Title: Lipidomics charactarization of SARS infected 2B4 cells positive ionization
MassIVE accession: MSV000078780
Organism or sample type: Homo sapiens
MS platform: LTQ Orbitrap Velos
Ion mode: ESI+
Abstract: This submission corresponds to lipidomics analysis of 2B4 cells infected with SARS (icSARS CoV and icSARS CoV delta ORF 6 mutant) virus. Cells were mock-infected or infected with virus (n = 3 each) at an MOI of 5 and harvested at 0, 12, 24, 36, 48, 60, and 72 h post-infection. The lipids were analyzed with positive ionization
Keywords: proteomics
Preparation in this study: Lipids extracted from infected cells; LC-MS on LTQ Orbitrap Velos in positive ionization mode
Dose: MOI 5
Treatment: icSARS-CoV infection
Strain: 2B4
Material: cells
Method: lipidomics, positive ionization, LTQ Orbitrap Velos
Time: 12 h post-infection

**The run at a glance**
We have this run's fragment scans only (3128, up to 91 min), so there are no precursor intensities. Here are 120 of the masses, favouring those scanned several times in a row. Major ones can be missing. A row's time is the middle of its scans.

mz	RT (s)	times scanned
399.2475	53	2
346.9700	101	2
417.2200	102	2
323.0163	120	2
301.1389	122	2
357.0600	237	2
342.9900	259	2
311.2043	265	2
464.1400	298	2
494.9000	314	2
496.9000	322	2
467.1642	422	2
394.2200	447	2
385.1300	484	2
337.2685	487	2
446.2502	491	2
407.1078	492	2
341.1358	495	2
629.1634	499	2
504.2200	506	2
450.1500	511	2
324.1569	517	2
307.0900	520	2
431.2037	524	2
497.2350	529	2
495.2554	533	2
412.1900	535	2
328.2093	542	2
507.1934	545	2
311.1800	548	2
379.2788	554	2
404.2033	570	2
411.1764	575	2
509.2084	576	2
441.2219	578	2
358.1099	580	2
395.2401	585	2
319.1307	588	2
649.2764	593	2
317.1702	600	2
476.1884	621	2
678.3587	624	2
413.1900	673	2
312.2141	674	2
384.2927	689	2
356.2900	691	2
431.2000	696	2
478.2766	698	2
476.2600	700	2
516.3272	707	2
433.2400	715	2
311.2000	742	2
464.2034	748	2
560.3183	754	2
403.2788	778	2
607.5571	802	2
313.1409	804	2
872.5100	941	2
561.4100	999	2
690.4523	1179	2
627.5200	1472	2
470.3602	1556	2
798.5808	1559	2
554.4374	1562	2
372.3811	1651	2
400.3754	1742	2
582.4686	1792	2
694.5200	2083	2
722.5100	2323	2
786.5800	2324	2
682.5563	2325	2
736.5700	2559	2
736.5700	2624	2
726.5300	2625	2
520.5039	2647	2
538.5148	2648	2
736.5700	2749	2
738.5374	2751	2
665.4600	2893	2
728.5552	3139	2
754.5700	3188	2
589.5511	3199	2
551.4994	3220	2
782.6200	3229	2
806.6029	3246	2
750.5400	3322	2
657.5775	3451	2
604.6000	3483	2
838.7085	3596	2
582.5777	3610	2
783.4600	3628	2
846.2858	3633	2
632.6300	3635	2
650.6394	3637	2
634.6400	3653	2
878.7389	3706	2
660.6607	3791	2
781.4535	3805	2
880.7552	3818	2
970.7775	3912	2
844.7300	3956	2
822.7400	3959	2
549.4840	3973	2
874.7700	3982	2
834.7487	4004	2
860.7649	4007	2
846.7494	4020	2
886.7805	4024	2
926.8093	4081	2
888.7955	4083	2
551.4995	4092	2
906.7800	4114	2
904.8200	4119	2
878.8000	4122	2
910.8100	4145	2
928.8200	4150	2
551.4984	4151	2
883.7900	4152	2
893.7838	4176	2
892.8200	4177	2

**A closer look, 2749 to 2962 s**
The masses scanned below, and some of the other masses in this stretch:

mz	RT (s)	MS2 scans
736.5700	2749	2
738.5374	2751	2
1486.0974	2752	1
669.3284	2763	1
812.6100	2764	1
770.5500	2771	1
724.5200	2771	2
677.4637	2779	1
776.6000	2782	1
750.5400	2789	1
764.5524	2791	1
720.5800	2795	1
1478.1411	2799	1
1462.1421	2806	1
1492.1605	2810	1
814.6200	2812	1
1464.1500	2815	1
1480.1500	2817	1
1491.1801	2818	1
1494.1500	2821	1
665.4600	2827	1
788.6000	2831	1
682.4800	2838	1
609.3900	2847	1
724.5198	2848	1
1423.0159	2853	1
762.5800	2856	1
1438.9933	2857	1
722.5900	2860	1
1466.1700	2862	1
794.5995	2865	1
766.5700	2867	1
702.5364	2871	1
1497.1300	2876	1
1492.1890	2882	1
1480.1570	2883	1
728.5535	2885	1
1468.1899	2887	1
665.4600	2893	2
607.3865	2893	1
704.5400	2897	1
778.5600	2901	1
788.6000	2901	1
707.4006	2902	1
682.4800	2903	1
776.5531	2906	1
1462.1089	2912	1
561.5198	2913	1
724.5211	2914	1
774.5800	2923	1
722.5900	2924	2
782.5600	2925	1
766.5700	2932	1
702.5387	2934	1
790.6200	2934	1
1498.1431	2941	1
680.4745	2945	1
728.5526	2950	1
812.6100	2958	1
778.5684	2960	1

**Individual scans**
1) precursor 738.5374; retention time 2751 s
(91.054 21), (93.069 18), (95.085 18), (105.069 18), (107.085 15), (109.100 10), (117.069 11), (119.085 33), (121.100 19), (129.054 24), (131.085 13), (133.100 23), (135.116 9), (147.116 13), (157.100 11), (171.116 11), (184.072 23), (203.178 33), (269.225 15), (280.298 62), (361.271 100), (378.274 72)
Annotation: Ion formula C42H77NO7P+; adduct and structure open. (p = 1.00). Class: Glycerophospholipids.
Fragment ions:
378.274 C19H41NO4P+
361.271 C23H37O3+
280.298 C19H38N+
269.225 C20H29+
203.178 C15H23+
184.072 C5H15NO4P+
171.116 C13H15+
157.100 C12H13+
147.116 C11H15+
135.116 C10H15+
133.100 C10H13+
131.085 C10H11+
129.054 C6H9O3+
121.100 C9H13+
119.085 C9H11+
117.069 C9H9+
109.100 C8H13+
107.085 C8H11+
105.069 C8H9+
95.085 C7H11+
93.069 C7H9+
91.054 C7H7+

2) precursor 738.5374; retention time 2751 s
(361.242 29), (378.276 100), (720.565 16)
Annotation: Ion formula C42H77NO7P+; adduct and structure open. (p = 0.90) Class: Glycerophospholipids. A better scan would help confirm this.

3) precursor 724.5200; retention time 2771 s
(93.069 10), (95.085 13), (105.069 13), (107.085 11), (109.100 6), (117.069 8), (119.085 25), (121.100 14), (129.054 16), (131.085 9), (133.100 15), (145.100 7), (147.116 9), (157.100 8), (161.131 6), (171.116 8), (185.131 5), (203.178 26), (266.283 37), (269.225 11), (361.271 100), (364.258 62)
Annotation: Ion formula C41H75NO7P+; adduct and structure open. (p = 1.00). Class: Glycerophospholipids.
Fragment ions:
364.258 C18H39NO4P+
361.271 C23H37O3+
269.225 C20H29+
266.283 C18H36N+
203.178 C15H23+
185.131 C14H17+
171.116 C13H15+
161.131 C12H17+
157.100 C12H13+
147.116 C11H15+
145.100 C11H13+
133.100 C10H13+
131.085 C10H11+
129.054 C6H9O3+
121.100 C9H13+
119.085 C9H11+
117.069 C9H9+
109.100 C8H13+
107.085 C8H11+
105.069 C8H9+
95.085 C7H11+
93.069 C7H9+

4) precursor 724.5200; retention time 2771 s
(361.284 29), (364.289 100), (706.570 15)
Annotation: Tentative composition C41H75NO7P+. A better scan would help confirm this.

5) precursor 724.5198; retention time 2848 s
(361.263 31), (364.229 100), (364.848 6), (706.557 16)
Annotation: Tentative composition C41H75NO7P+. A better scan would help confirm this. (p = 0.65)

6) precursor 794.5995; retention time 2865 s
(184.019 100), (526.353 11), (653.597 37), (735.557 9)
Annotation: Tentative composition C46H85NO7P+. A better scan would help confirm this. Much of the strong signal is not assigned to this ion.

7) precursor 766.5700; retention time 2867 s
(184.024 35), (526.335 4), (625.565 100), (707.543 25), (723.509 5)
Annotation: Tentative composition C44H81NO7P+. A better scan would help confirm this. (p = 0.82).
Fragment ions:
625.565 C39H78O3P+ loss of C5H3NO4

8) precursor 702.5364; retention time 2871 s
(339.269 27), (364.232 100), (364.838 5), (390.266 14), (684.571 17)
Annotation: Ion formula C39H77NO7P+; adduct and structure open. A better scan would help confirm this.

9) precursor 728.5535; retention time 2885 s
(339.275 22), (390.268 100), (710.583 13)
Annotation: Ion formula C41H79NO7P+; adduct and structure open. A better scan would help confirm this.

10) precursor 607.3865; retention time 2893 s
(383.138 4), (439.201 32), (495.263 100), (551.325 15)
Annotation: C38H56O4P+; most likely C38H55O4P as [M+H]+. No structure assigned. (p = 0.88). Class: Organic phosphoric acids and derivatives.
Fragment ions:
551.325 C34H48O4P+ loss of C4H8
495.263 C30H40O4P+ loss of C8H16
439.201 C26H32O4P+ loss of C12H24
383.138 C22H24O4P+
Chance of each structure for C38H55O4P [M+H]+:
CC(C)(C)c1ccc(OP(=O)(Oc2ccc(C(C)(C)C)cc2C(C)(C)C)Oc2ccc(C(C)(C)C)cc2C(C)(C)C)cc1 (in silico): 16%
(2-tert-butylphenyl) bis(2,4-ditert-butylphenyl) phosphate, CC(C)(C)c1ccc(OP(=O)(Oc2ccccc2C(C)(C)C)Oc2ccc(C(C)(C)C)cc2C(C)(C)C)c(C(C)(C)C)c1: 4%
none of these: 80%

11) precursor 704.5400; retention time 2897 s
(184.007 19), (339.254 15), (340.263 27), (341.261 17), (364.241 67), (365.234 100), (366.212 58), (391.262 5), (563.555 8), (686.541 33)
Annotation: Tentative composition C42H74NO7+. A better scan would help confirm this.

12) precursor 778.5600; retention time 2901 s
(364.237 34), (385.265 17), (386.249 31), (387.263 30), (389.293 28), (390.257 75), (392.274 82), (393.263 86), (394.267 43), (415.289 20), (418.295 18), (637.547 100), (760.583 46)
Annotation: Tentative composition C45H79NO7P+. The selected precursor is its M+2 isotope peak.

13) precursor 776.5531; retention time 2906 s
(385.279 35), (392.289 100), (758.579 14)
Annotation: Ion formula C45H79NO7P+; adduct and structure open. (p = 0.94). Class: Glycerophospholipids.
Fragment ions:
392.289 C20H43NO4P+

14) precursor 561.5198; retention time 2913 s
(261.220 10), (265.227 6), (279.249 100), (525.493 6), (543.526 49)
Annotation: Tentative composition C37H69O3+. A better scan would help confirm this. Much of the strong signal is not assigned to this ion.

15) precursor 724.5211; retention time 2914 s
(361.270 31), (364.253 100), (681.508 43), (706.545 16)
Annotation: Tentative composition C41H75NO7P+. A better scan would help confirm this.

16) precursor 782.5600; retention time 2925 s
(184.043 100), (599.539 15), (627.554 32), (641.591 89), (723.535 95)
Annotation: Tentative composition C44H81NO8P+. A better scan would help confirm this.

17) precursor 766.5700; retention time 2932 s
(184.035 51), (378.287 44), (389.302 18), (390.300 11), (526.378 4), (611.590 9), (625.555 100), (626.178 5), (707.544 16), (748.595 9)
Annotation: Tentative composition C44H81NO7P+. A better scan would help confirm this.

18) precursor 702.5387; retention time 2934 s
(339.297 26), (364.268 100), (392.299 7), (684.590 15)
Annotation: Tentative composition C39H77NO7P+.

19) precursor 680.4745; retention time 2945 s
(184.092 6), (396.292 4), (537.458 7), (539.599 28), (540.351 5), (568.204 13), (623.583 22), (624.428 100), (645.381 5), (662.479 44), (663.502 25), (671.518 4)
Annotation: Tentative composition C42H67NO4P+. Another ion of the same compound would help confirm this.

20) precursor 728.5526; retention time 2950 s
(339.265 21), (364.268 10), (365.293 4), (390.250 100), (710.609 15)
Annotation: Tentative composition C41H79NO7P+. (p = 0.77) Class: Glycerophospholipids. A better scan would help confirm this.

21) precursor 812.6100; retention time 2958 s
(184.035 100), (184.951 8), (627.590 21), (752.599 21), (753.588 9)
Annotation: Probably PC 38:3, C46H86NO8P, as [M+H]+. A better scan would help confirm this. (p = 0.72).
Fragment ions:
627.590 C39H79O5+ loss of C7H8NO3P
184.035 C4H11NO5P+

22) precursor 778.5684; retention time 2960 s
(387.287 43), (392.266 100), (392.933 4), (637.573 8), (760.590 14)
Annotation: Tentative composition C45H81NO7P+. (p = 0.70).
Fragment ions:
387.287 C25H39O3+

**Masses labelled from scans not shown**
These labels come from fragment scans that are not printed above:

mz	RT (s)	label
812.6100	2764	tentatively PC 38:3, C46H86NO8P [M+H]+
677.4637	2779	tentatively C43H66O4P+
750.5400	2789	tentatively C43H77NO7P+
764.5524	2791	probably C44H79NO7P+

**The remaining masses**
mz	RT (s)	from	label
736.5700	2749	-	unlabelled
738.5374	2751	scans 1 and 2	C42H77NO7P+
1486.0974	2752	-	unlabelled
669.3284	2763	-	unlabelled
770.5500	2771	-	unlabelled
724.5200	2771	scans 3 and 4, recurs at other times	C41H75NO7P+ (perhaps background, or a peak's tail)
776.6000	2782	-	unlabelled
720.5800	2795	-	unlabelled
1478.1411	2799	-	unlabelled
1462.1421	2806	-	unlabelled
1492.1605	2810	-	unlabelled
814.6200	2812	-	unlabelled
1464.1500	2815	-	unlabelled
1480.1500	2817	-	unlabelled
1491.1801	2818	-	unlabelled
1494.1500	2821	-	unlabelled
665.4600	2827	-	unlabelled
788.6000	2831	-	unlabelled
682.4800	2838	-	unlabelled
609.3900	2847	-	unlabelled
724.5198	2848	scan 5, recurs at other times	tentatively C41H75NO7P+ (perhaps background, or a peak's tail)
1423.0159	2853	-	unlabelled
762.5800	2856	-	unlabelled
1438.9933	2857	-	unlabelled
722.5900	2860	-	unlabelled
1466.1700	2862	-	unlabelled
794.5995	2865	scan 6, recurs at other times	tentatively C46H85NO7P+ (the spectrum may be mixed) (perhaps background, or a peak's tail)
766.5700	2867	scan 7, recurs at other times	tentatively C44H81NO7P+ (perhaps background, or a peak's tail)
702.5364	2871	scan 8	probably C39H77NO7P+
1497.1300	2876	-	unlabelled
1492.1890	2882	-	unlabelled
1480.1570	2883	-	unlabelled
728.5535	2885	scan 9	probably C41H79NO7P+
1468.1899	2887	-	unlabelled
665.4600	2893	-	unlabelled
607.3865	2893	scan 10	probably C38H55O4P [M+H]+
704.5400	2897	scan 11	tentatively C42H74NO7+
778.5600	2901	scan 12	perhaps an isotope peak of C45H79NO7P+
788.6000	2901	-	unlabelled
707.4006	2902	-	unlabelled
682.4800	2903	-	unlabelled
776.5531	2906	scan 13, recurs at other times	C45H79NO7P+ (perhaps background, or a peak's tail)
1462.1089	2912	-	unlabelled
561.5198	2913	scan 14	tentatively C37H69O3+ (the spectrum may be mixed)
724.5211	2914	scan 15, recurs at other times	tentatively C41H75NO7P+ (perhaps background, or a peak's tail)
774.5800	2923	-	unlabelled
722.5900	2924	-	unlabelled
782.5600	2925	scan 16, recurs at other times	tentatively C44H81NO8P+ (perhaps background, or a peak's tail)
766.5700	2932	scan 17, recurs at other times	tentatively C44H81NO7P+ (perhaps background, or a peak's tail)
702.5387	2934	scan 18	tentatively C39H77NO7P+
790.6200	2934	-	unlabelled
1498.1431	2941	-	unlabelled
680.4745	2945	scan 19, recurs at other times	tentatively C42H67NO4P+ (perhaps background, or a peak's tail)
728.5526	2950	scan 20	tentatively C41H79NO7P+
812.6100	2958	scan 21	likely PC 38:3, C46H86NO8P [M+H]+
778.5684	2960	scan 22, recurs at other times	tentatively C45H81NO7P+ (perhaps background, or a peak's tail)